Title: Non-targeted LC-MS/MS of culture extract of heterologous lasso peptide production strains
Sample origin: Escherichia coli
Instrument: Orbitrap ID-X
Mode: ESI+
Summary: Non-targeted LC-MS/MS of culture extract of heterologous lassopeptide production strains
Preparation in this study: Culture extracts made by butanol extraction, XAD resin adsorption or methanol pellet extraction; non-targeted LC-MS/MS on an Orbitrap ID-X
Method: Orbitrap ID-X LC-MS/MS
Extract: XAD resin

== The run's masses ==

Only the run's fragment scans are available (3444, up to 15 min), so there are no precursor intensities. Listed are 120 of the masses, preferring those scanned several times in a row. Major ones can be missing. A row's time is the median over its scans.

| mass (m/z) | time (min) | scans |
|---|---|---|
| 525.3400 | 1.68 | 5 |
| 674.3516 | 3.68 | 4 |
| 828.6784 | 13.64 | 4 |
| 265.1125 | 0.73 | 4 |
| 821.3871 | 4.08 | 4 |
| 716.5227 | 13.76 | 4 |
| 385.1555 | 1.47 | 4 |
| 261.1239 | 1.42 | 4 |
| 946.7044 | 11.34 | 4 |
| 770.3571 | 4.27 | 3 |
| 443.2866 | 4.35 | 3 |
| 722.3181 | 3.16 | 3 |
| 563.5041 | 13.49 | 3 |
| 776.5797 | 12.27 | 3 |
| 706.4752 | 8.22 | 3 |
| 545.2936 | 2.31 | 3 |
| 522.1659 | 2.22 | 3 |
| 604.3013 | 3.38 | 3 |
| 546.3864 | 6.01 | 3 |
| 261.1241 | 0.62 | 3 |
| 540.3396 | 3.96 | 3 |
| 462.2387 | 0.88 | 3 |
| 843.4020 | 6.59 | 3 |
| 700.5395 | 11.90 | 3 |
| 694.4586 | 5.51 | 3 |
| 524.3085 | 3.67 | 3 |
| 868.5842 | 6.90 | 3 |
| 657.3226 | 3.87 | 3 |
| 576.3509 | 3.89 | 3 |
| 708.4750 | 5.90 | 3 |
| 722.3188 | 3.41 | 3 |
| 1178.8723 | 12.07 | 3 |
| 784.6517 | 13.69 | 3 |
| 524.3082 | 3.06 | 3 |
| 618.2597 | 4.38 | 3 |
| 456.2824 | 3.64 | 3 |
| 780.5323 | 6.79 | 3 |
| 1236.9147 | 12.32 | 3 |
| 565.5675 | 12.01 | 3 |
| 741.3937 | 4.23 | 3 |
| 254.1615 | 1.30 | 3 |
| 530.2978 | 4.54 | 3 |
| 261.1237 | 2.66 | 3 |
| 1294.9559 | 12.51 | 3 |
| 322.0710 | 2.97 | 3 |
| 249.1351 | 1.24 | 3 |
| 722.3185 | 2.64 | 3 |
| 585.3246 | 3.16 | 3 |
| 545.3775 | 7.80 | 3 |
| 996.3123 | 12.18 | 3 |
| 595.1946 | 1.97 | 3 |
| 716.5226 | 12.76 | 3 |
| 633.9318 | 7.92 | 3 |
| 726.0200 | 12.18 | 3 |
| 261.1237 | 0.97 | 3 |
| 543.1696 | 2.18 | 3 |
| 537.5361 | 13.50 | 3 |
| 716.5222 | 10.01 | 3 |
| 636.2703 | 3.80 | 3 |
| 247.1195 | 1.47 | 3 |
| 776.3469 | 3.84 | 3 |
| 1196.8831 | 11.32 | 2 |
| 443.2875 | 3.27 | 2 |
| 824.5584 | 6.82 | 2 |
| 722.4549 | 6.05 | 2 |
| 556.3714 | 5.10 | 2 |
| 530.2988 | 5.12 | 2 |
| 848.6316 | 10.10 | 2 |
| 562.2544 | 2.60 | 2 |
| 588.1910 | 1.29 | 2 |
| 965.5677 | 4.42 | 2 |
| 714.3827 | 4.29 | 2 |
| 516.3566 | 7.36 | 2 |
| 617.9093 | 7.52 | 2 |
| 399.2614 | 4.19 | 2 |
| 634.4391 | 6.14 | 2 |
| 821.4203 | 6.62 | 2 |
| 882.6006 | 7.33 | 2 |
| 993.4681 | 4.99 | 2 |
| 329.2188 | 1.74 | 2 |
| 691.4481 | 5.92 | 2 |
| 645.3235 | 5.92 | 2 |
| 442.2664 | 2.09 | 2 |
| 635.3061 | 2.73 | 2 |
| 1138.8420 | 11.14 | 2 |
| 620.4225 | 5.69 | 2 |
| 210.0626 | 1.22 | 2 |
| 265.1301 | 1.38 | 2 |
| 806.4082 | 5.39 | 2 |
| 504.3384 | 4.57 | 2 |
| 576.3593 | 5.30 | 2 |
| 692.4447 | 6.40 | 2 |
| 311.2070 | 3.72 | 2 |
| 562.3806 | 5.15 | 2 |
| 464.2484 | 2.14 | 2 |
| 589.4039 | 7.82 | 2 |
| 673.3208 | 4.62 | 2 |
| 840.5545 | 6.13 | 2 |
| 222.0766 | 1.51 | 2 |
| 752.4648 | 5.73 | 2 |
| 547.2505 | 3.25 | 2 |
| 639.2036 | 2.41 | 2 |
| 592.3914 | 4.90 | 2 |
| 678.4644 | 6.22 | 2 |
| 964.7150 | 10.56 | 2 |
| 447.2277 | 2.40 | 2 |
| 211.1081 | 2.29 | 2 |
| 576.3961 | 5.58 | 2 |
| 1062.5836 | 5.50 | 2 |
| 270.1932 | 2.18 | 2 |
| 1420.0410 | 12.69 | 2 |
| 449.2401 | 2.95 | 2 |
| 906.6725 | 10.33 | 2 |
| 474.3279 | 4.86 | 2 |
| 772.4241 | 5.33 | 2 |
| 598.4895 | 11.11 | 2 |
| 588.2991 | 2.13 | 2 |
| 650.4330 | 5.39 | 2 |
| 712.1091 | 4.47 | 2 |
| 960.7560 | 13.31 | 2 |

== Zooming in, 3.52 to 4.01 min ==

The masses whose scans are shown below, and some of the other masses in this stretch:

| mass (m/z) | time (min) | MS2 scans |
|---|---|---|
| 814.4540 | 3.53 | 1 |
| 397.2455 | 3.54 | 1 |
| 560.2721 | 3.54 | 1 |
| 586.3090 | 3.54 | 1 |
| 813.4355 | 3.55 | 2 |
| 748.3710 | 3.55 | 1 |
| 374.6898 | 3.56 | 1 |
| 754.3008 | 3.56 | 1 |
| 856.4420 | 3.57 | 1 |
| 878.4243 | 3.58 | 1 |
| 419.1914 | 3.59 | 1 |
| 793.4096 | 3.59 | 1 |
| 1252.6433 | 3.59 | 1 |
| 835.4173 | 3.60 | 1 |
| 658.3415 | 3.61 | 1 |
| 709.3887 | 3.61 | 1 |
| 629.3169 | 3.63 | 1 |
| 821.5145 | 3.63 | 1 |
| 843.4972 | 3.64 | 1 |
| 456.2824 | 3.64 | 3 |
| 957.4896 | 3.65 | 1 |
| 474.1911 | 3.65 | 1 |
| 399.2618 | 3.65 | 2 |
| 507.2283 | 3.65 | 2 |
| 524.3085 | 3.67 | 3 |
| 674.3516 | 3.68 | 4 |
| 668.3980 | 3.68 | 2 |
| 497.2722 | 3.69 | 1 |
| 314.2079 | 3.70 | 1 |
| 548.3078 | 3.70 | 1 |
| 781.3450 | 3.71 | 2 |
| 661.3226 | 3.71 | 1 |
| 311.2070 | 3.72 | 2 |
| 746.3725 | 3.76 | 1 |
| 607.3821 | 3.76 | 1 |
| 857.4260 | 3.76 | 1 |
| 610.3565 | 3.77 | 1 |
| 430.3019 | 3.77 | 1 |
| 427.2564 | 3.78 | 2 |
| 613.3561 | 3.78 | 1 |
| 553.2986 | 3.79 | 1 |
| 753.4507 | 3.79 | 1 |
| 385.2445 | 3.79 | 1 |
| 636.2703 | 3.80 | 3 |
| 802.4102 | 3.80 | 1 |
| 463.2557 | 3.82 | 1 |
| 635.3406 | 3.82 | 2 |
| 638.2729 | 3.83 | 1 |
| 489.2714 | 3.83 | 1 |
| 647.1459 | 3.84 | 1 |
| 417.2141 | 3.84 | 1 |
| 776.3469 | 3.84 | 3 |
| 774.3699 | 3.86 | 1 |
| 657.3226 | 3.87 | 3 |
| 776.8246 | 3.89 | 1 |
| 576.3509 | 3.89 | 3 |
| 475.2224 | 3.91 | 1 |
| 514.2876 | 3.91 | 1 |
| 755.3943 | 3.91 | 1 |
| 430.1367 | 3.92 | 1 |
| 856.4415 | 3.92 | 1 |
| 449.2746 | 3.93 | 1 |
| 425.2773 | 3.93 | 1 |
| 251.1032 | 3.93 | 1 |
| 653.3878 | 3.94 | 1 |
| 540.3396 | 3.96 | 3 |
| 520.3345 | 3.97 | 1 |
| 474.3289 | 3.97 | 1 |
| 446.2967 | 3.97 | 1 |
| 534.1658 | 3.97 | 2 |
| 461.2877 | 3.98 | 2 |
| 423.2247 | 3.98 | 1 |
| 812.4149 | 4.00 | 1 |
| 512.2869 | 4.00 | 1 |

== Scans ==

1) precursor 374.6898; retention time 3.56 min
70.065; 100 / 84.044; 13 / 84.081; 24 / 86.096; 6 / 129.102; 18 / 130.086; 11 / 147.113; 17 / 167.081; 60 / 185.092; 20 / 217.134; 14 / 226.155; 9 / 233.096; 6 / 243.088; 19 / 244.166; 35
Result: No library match. No formula scored well. By mass alone: 167.081 C8H11N2O2+, 147.113 C6H15N2O2+, 86.096 C5H12N+, 84.081 C5H10N+, 84.044 C4H6NO+, 70.065 C4H8N+. Possible markers: 84.081 (lysine or pipecolate immonium), 70.065 (proline immonium).

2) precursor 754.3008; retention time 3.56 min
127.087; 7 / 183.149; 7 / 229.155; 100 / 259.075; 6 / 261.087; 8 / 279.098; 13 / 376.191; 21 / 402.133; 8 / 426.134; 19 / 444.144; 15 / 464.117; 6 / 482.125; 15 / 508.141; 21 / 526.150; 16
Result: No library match. No formula scored well. By mass alone: 127.087 C6H11N2O+.

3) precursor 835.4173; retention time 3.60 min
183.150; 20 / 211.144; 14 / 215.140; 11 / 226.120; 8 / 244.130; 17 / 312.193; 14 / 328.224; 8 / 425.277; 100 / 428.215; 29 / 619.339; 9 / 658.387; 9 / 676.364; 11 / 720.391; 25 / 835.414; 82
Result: Likely formula C36H60N8O13 ([M+Na]+, ion C36H60N8NaO13+). This ion alone may not settle the call.
Assigned peaks: 183.150: C10H19N2O+; 211.144: C11H19N2O2+; 835.414: precursor

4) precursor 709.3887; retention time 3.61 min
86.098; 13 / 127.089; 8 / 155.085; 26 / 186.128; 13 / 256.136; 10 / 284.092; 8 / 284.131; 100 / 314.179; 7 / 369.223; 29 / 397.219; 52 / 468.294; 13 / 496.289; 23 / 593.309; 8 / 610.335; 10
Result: Likely formula C32H52N8O10 ([M+H]+, ion C32H53N8O10+). Class: Carboxylic acids and derivatives. This scan alone may not settle the call.
Assigned peaks: 155.085: C12H11+; 186.128: C13H16N+; 314.179: C8H24N7O6+

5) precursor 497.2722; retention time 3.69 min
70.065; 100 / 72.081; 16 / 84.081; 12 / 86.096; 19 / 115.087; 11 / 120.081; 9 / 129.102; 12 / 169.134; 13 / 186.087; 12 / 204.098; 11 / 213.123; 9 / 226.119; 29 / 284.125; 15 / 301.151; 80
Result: Ion formula probably C22H37N6O7+.
Candidates for C22H36N6O7 [M+H]+, with the chance of each: CC(C)C(NC(=O)C1CCCN1)C(=O)N1CCCC1C(=O)NC(CCC(N)=O)C(=O)NCC(=O)O (in silico) 11%; none of these 89%
Assigned peaks: 70.065: C4H8N+; 72.081: C4H10N+; 84.081: C5H10N+; 86.096: C5H12N+; 115.087: C5H11N2O+; 120.081: C8H10N+; 129.102: C6H13N2O+; 169.134: C9H17N2O+; 186.087: C7H12N3O3+; 204.098: C7H14N3O4+; 213.123: C10H17N2O3+; 226.119: C10H16N3O3+; 284.125: C12H18N3O5+; 301.151: C12H21N4O5+

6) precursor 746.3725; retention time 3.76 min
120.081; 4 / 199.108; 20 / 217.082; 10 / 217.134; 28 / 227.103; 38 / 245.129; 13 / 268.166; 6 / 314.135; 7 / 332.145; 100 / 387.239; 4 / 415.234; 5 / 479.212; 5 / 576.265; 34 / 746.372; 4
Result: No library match. Formula candidates: C34H56N3O15+, score 0.30.

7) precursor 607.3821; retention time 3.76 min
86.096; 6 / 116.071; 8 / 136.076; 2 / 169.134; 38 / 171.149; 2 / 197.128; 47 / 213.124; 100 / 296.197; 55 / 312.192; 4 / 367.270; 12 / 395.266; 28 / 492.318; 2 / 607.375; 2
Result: [M+H]+ of C30H50N6O7; a weak lead is CC(C)C(NC(=O)C1CCCN1)C(=O)NC(C(=O)NC(C(=O)N1CCCC1C(=O)N1CCCC1C(=O)O)C(C)C)C(C)C or something close to it. Class: Polypeptides.
Assigned peaks: 86.096: C5H12N+; 116.071: C5H10NO2+; 169.134: C9H17N2O+; 197.128: C10H17N2O2+; 213.124: C10H17N2O3+; 296.197: C15H26N3O3+; 312.192: C15H26N3O4+; 395.266: C20H35N4O4+; 607.375: precursor

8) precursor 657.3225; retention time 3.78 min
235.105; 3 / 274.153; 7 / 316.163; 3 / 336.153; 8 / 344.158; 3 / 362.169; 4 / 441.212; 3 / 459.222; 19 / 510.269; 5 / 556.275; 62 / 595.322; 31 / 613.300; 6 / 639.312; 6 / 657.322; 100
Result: Likely formula C30H46N6O9 ([M+Na]+, ion C30H46N6NaO9+). Class: Polypeptides.
Candidates for C30H46N6O9 [M+Na]+, with the chance of each: CC(C)CC(NC(=O)C1CCCN1C(=O)C1CCC(=O)N1)C(=O)N1CCCC1C(=O)N1CCCC1C(=O)NC(C(=O)O)C(C)O (in silico) 13%; CCC(C)C(NC(=O)C1CCCN1C(=O)C1CCC(=O)N1)C(=O)N1CCCC1C(=O)N1CCCC1C(=O)NC(C(=O)O)C(C)O (in silico) 7%; none of these 80%
Assigned peaks: 235.105: C10H16N2NaO3+; 274.153: C13H21N3NaO2+; 316.163: C15H23N3NaO3+; 336.153: C14H23N3NaO5+; 344.158: C16H23N3NaO4+; 595.322: C29H44N6NaO6+; 639.312: C30H44N6NaO8+; 657.322: precursor

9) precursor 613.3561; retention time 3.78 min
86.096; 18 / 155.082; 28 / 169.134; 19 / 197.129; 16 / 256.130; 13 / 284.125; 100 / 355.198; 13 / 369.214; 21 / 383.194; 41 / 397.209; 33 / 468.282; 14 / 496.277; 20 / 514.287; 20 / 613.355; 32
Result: Likely formula C28H48N6O9 ([M+H]+, ion C28H49N6O9+).
Assigned peaks: 86.096: C5H12N+; 155.082: C7H11N2O2+; 169.134: C9H17N2O+; 197.129: C10H17N2O2+; 256.130: C11H18N3O4+; 284.125: C12H18N3O5+; 369.214: C17H29N4O5+; 383.194: C17H27N4O6+; 397.209: C18H29N4O6+; 468.282: C22H38N5O6+; 496.277: C23H38N5O7+; 514.287: C23H40N5O8+; 613.355: precursor

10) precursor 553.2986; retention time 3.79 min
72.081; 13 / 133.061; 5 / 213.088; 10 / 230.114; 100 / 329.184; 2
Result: Composition C25H41N6O8+; not identified further.
Assigned peaks: 72.081: C4H10N+; 133.061: C4H9N2O3+; 230.114: C9H16N3O4+

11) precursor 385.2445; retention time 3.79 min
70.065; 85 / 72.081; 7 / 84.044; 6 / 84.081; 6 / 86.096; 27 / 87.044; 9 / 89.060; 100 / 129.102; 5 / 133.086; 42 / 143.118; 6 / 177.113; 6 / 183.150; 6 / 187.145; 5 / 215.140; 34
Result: Likely formula C18H32N4O5 ([M+H]+, ion C18H33N4O5+). This scan alone may not settle the call.
Assigned peaks: 70.065: C4H8N+; 72.081: C4H10N+; 84.044: C4H6NO+; 84.081: C5H10N+; 86.096: C5H12N+; 87.044: C4H7O2+; 129.102: C6H13N2O+; 143.118: C7H15N2O+; 183.150: C10H19N2O+; 187.145: C9H19N2O2+; 215.140: C10H19N2O3+

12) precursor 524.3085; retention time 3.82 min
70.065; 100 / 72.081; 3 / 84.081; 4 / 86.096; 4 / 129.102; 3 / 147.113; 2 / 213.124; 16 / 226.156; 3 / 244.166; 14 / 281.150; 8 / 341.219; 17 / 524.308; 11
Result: Likely formula C25H41N5O7 ([M+H]+, ion C25H42N5O7+). Class: Polypeptides.
Assigned peaks: 70.065: C4H8N+; 213.124: C10H17N2O3+; 244.166: C11H22N3O3+; 281.150: C14H21N2O4+; 341.219: C16H29N4O4+; 524.308: precursor

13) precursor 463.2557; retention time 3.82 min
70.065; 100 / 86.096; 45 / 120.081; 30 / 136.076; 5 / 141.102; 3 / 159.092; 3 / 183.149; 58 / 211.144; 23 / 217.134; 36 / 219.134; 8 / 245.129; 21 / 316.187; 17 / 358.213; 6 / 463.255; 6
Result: Likely formula C23H34N4O6 ([M+H]+, ion C23H35N4O6+). Class: Polypeptides.
Candidates for C23H34N4O6 [M+H]+, with the chance of each: CCC(C)C(NC(=O)C1CCCN1C(=O)C(N)Cc1ccccc1)C(=O)NC(CO)C(=O)O 45%; none of these 55%
Assigned peaks: 70.065: C4H8N+; 86.096: C5H12N+; 120.081: C8H10N+; 136.076: C8H10NO+; 183.149: C10H19N2O+; 211.144: C11H19N2O2+; 217.134: C13H17N2O+; 219.134: C9H19N2O4+; 245.129: C14H17N2O2+; 316.187: C14H26N3O5+; 358.213: C20H28N3O3+; 463.255: precursor

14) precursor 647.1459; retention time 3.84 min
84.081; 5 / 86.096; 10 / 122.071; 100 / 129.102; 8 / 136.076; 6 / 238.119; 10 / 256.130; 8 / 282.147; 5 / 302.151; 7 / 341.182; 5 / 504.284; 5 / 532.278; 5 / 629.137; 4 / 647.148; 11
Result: Formula only (level 4): C29H20F2N8O8, [M+H]+.
Assigned peaks: 84.081: C5H10N+; 122.071: C6H8N3+; 136.076: C8H10NO+; 629.137: C29H19F2N8O7+; 647.148: precursor

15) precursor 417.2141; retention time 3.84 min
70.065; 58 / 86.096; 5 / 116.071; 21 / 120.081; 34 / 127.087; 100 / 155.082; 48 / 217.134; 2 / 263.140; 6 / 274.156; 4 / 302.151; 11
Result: Likely formula C21H28N4O5 ([M+H]+, ion C21H29N4O5+). Class: Polypeptides.
Candidates for C21H28N4O5 [M+H]+, with the chance of each: NCC(=O)N1CCCC1C(=O)NC(Cc1ccccc1)C(=O)N1CCCC1C(=O)O (in silico) 21%; none of these 79%
Assigned peaks: 70.065: C4H8N+; 86.096: C5H12N+; 116.071: C5H10NO2+; 120.081: C8H10N+; 127.087: C6H11N2O+; 155.082: C7H11N2O2+; 263.140: C14H19N2O3+; 302.151: C16H20N3O3+

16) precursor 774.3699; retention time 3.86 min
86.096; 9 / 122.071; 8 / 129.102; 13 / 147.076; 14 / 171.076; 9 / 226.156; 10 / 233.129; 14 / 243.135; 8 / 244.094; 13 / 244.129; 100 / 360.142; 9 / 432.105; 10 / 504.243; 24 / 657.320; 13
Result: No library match. No formula scored well. By mass alone: 171.076 C7H11N2O3+, 147.076 C5H11N2O3+, 122.071 C6H8N3+, 86.096 C5H12N+.

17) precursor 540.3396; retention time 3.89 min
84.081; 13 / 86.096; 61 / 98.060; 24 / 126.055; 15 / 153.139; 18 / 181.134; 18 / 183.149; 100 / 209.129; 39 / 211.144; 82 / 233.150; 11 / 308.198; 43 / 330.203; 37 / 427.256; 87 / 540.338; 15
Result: Likely formula C26H45N5O7 ([M+H]+, ion C26H46N5O7+). Class: Polypeptides.
Candidates for C26H45N5O7 [M+H]+, with the chance of each: CCC(C)C(N)C(=O)N1CCCC1C(=O)N1CCCC1C(=O)NC(CC(C)C)C(=O)NC(C(=O)O)C(C)O 46%; CCC(C)C(N)C(=O)N1CCCC1C(=O)N1CCCC1C(=O)NC(C(=O)NC(C(=O)O)C(C)O)C(C)CC (in silico) 4%; CC(C)CC(N)C(=O)N1CCCC1C(=O)N1CCCC1C(=O)NC(CC(C)C)C(=O)NC(C(=O)O)C(C)O (in silico) 3%; none of these 47%
Assigned peaks: 84.081: C5H10N+; 86.096: C5H12N+; 98.060: C5H8NO+; 126.055: C6H8NO2+; 153.139: C9H17N2+; 181.134: C10H17N2O+; 183.149: C10H19N2O+; 209.129: C11H17N2O2+; 211.144: C11H19N2O2+; 233.150: C10H21N2O4+; 308.198: C16H26N3O3+; 330.203: C15H28N3O5+; 427.256: C20H35N4O6+; 540.338: precursor

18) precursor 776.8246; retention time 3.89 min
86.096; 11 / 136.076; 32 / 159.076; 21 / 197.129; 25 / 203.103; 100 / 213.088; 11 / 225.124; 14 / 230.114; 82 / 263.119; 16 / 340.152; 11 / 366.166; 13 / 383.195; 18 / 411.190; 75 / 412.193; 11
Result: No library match. No formula scored well. By mass alone: 159.076 C6H11N2O3+, 136.076 C8H10NO+, 86.096 C5H12N+. Possible markers: 136.076 (tyrosine immonium).

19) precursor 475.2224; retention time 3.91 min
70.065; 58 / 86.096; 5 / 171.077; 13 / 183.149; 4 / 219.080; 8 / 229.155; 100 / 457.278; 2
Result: Composition C20H35N4O7S+; not identified further.
Assigned peaks: 70.065: C4H8N+; 86.096: C5H12N+; 171.077: C7H11N2O3+; 229.155: C11H21N2O3+

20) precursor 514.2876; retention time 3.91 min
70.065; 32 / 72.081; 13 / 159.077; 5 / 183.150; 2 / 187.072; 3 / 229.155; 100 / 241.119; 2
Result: Composition C23H40N5O8+; not identified further.
Assigned peaks: 70.065: C4H8N+; 72.081: C4H10N+; 159.077: C6H11N2O3+; 229.155: C11H21N2O3+

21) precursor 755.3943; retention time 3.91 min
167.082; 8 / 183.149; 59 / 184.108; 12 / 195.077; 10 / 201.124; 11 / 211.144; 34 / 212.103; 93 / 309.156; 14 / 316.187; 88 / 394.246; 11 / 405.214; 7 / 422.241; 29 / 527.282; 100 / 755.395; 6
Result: Likely formula C33H54N8O12 ([M+H]+, ion C33H55N8O12+).
Assigned peaks: 167.082: C8H11N2O2+; 183.149: C10H19N2O+; 184.108: C8H14N3O2+; 195.077: C9H11N2O3+; 201.124: C9H17N2O3+; 211.144: C11H19N2O2+; 212.103: C9H14N3O3+; 394.246: C19H32N5O4+; 422.241: C20H32N5O5+; 755.395: precursor

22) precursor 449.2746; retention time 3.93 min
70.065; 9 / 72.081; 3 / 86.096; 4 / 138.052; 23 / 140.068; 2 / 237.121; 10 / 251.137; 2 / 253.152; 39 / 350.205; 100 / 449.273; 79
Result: Likely formula C21H38N4O5 ([M+Na]+, ion C21H38N4NaO5+).
Candidates for C21H38N4O5 [M+Na]+, with the chance of each: CCC(C)C(NC(=O)C(N)C(C)C)C(=O)N1CCCC1C(=O)NC(C(=O)O)C(C)C (in silico) 6%; CCC(C)C(N)C(=O)NC(C(=O)N1CCCC1C(=O)NC(C(=O)O)C(C)C)C(C)C (in silico) 4%; CC(C)CC(NC(=O)C(N)C(C)C)C(=O)N1CCCC1C(=O)NC(C(=O)O)C(C)C 4%; none of these 86%
Assigned peaks: 70.065: C4H8N+; 86.096: C5H12N+; 138.052: C5H9NNaO2+; 237.121: C10H18N2NaO3+; 253.152: C11H22N2NaO3+; 350.205: C16H29N3NaO4+; 449.273: precursor

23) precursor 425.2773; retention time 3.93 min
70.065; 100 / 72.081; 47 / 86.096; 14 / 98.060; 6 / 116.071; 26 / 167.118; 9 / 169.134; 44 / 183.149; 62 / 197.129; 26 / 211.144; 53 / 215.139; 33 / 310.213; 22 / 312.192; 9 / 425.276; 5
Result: Likely formula C21H36N4O5 ([M+H]+, ion C21H37N4O5+).
Candidates for C21H36N4O5 [M+H]+, with the chance of each: CC(C)CC(N)C(=O)N1CCCC1C(=O)NC(C(=O)N1CCCC1C(=O)O)C(C)C (in silico) 11%; CCC(C)C(N)C(=O)N1CCCC1C(=O)NC(C(=O)N1CCCC1C(=O)O)C(C)C (in silico) 3%; none of these 86%
Assigned peaks: 70.065: C4H8N+; 72.081: C4H10N+; 86.096: C5H12N+; 98.060: C5H8NO+; 116.071: C5H10NO2+; 167.118: C9H15N2O+; 169.134: C9H17N2O+; 183.149: C10H19N2O+; 197.129: C10H17N2O2+; 211.144: C11H19N2O2+; 215.139: C10H19N2O3+; 310.213: C16H28N3O3+; 312.192: C15H26N3O4+; 425.276: precursor

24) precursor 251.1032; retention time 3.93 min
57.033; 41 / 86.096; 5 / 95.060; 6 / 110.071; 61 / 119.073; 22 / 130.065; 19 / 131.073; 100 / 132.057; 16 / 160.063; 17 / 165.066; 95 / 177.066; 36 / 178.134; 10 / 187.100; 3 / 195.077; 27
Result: Likely formula C12H14N2O4 ([M+H]+, ion C12H15N2O4+). Class: Benzene and substituted derivatives.
Candidates for C12H16N2O5 [M+H-H2O]+, with the chance of each: Corynecin II, CCC(=O)NC(CO)C(O)c1ccc([N+](=O)[O-])cc1 11%; none of these 89%
Assigned peaks: 57.033: C3H5O+; 95.060: C5H7N2+; 119.073: C8H9N+•; 130.065: C9H8N+; 131.073: C9H9N+•; 132.057: C9H8O+•; 160.063: C9H8N2O+•; 165.066: C8H9N2O2+; 177.066: C9H9N2O2+; 195.077: C9H11N2O3+

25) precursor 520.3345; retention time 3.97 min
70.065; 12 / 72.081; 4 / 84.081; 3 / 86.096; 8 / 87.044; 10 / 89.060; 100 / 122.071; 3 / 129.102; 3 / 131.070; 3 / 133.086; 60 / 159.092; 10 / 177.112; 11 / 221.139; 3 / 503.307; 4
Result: Composition C22H50NO12+; not identified further. Class: Organooxygen compounds.
Assigned peaks: 87.044: C4H7O2+; 89.060: C4H9O2+; 177.112: C8H17O4+

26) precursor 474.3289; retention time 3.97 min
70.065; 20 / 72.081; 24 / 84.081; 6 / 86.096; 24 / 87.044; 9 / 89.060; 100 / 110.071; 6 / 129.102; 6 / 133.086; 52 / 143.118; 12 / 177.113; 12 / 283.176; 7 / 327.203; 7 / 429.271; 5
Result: Composition C21H48NO10+; not identified further. Class: Organooxygen compounds.
Assigned peaks: 87.044: C4H7O2+; 89.060: C4H9O2+; 177.113: C8H17O4+; 283.176: C12H27O7+; 327.203: C14H31O8+; 429.271: C19H41O10+

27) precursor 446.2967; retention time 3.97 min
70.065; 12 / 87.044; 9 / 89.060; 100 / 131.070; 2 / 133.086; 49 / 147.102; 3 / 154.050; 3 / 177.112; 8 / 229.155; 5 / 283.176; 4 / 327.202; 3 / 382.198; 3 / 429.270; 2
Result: Likely formula C19H40O10 ([M+NH4]+, ion C19H44NO10+). Class: Organooxygen compounds.
Assigned peaks: 87.044: C4H7O2+; 89.060: C4H9O2+; 177.112: C8H17O4+; 283.176: C12H27O7+

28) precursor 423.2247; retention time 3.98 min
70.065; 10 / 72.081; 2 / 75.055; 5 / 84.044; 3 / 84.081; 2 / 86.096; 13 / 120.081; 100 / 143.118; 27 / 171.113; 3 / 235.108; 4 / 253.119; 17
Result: Likely formula C20H30N4O6 ([M+H]+, ion C20H31N4O6+). Class: Polypeptides.
Candidates for C20H30N4O6 [M+H]+, with the chance of each: CCC(C)C(NC(=O)CN)C(=O)NC(Cc1ccccc1)C(=O)NC(CO)C(=O)O (in silico) 24%; none of these 76%
Assigned peaks: 70.065: C4H8N+; 75.055: C2H7N2O+; 86.096: C5H12N+; 120.081: C8H10N+; 143.118: C7H15N2O+; 235.108: C12H15N2O3+; 253.119: C12H17N2O4+

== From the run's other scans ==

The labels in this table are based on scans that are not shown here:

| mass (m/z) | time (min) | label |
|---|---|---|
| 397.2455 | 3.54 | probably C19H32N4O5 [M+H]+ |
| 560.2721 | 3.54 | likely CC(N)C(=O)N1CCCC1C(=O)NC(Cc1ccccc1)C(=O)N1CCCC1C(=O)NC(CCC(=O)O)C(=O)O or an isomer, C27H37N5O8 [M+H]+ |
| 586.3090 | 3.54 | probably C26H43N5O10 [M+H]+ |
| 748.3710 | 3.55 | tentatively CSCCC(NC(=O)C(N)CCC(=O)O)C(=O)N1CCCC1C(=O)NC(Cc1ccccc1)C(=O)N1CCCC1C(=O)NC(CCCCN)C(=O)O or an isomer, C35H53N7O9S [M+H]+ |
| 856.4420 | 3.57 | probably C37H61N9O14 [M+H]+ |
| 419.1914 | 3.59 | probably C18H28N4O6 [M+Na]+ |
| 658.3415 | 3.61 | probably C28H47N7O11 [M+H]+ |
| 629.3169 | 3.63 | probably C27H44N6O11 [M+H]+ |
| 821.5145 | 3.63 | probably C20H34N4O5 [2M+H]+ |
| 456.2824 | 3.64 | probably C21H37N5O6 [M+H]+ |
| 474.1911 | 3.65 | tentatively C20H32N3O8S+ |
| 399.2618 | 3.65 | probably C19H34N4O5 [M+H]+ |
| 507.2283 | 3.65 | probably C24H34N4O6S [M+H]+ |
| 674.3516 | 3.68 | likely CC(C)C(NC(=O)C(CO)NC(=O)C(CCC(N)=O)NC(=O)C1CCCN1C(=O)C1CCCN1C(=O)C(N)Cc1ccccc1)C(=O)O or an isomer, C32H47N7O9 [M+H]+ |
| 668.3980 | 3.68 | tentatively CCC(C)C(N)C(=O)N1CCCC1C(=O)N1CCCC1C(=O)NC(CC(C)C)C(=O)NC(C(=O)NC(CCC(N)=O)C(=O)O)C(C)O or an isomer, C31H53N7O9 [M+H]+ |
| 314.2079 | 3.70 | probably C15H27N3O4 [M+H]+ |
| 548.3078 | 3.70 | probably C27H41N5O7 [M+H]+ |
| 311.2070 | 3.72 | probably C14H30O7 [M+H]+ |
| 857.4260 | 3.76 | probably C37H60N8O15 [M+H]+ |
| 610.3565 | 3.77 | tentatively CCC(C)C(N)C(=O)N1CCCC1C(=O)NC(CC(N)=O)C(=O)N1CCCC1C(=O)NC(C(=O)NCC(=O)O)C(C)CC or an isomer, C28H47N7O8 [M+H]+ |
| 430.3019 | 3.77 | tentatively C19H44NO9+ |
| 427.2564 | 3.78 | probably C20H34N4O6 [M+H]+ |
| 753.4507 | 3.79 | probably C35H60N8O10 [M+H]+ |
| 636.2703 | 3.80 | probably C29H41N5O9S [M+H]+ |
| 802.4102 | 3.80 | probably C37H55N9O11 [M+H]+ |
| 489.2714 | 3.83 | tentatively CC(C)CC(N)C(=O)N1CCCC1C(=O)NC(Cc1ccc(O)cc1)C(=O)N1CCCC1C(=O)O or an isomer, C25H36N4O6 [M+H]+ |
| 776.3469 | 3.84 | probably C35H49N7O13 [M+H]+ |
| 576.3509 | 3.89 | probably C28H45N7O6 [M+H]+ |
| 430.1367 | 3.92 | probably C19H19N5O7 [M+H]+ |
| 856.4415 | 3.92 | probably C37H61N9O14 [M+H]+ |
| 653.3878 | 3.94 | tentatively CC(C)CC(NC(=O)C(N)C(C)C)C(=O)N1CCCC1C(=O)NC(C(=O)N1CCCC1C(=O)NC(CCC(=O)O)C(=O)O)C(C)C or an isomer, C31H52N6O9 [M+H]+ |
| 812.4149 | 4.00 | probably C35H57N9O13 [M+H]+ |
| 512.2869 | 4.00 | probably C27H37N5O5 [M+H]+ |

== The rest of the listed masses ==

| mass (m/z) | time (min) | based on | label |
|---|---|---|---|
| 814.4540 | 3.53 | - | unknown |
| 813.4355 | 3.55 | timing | probably [M+H]+ of the molecule that gives 835.4173 (C36H60N8O13) |
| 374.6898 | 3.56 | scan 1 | unknown |
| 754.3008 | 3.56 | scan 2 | unknown |
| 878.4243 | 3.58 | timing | probably [M+Na]+ of the molecule that gives 856.4420 (C37H61N9O14) |
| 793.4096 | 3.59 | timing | probably [2M+H]+ of the molecule that gives 419.1914 (C18H28N4O6) |
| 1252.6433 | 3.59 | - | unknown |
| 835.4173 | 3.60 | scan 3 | probably C36H60N8O13 [M+Na]+ |
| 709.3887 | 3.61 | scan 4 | probably C32H52N8O10 [M+H]+ |
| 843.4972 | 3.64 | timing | probably [2M+Na]+ of the molecule that gives 821.5145 (C20H34N4O5) |
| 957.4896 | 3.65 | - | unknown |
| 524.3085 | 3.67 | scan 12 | probably C25H41N5O7 [M+H]+ |
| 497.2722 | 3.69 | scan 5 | tentatively C22H37N6O7+ |
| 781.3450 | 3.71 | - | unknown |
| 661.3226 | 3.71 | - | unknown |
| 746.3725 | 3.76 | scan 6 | unknown |
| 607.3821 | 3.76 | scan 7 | tentatively CC(C)C(NC(=O)C1CCCN1)C(=O)NC(C(=O)NC(C(=O)N1CCCC1C(=O)N1CCCC1C(=O)O)C(C)C)C(C)C or an isomer, C30H50N6O7 [M+H]+ |
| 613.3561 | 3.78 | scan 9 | probably C28H48N6O9 [M+H]+ |
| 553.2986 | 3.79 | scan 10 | C25H41N6O8+ |
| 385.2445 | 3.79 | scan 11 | probably C18H32N4O5 [M+H]+ |
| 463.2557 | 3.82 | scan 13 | probably C23H34N4O6 [M+H]+ |
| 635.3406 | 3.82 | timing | probably [M+H]+ of the molecule that gives 657.3226 (C30H46N6O9) |
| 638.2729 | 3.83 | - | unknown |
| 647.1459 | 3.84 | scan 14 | probably C29H20F2N8O8 [M+H]+ |
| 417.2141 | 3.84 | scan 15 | probably C21H28N4O5 [M+H]+ |
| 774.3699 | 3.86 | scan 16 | unknown |
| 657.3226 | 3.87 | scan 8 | probably C30H46N6O9 [M+Na]+ |
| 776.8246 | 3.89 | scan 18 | unknown |
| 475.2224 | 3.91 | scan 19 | C20H35N4O7S+ |
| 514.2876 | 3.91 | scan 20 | C23H40N5O8+ |
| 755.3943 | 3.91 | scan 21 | probably C33H54N8O12 [M+H]+ |
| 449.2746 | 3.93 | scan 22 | probably C21H38N4O5 [M+Na]+ |
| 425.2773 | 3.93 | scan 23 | probably C21H36N4O5 [M+H]+ |
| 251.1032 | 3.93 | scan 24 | probably C12H14N2O4 [M+H]+ |
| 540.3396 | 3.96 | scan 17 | probably C26H45N5O7 [M+H]+ |
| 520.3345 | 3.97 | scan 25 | C22H50NO12+ |
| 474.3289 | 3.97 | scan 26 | C21H48NO10+ |
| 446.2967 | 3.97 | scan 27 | probably C19H40O10 [M+NH4]+ |
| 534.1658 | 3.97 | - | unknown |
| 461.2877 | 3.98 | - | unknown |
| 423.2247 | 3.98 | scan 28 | probably C20H30N4O6 [M+H]+ |

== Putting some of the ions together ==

- At 3.57 min, 2 masses probably come from one molecule, C37H61N9O14: 856.4420 [M+H]+ and 878.4243 [M+Na]+.
- At 3.59 min, 2 masses probably come from one molecule, C18H28N4O6: 419.1914 [M+Na]+ and 793.4096 [2M+H]+.
- At 3.60 min, 2 masses probably come from one molecule, C36H60N8O13: 835.4173 [M+Na]+ and 813.4355 [M+H]+.
- At 3.63 min, 2 masses probably come from one molecule, C20H34N4O5: 821.5145 [2M+H]+ and 843.4972 [2M+Na]+.
- At 3.87 min, 2 masses probably come from one molecule, C30H46N6O9: 657.3226 [M+Na]+ and 635.3406 [M+H]+.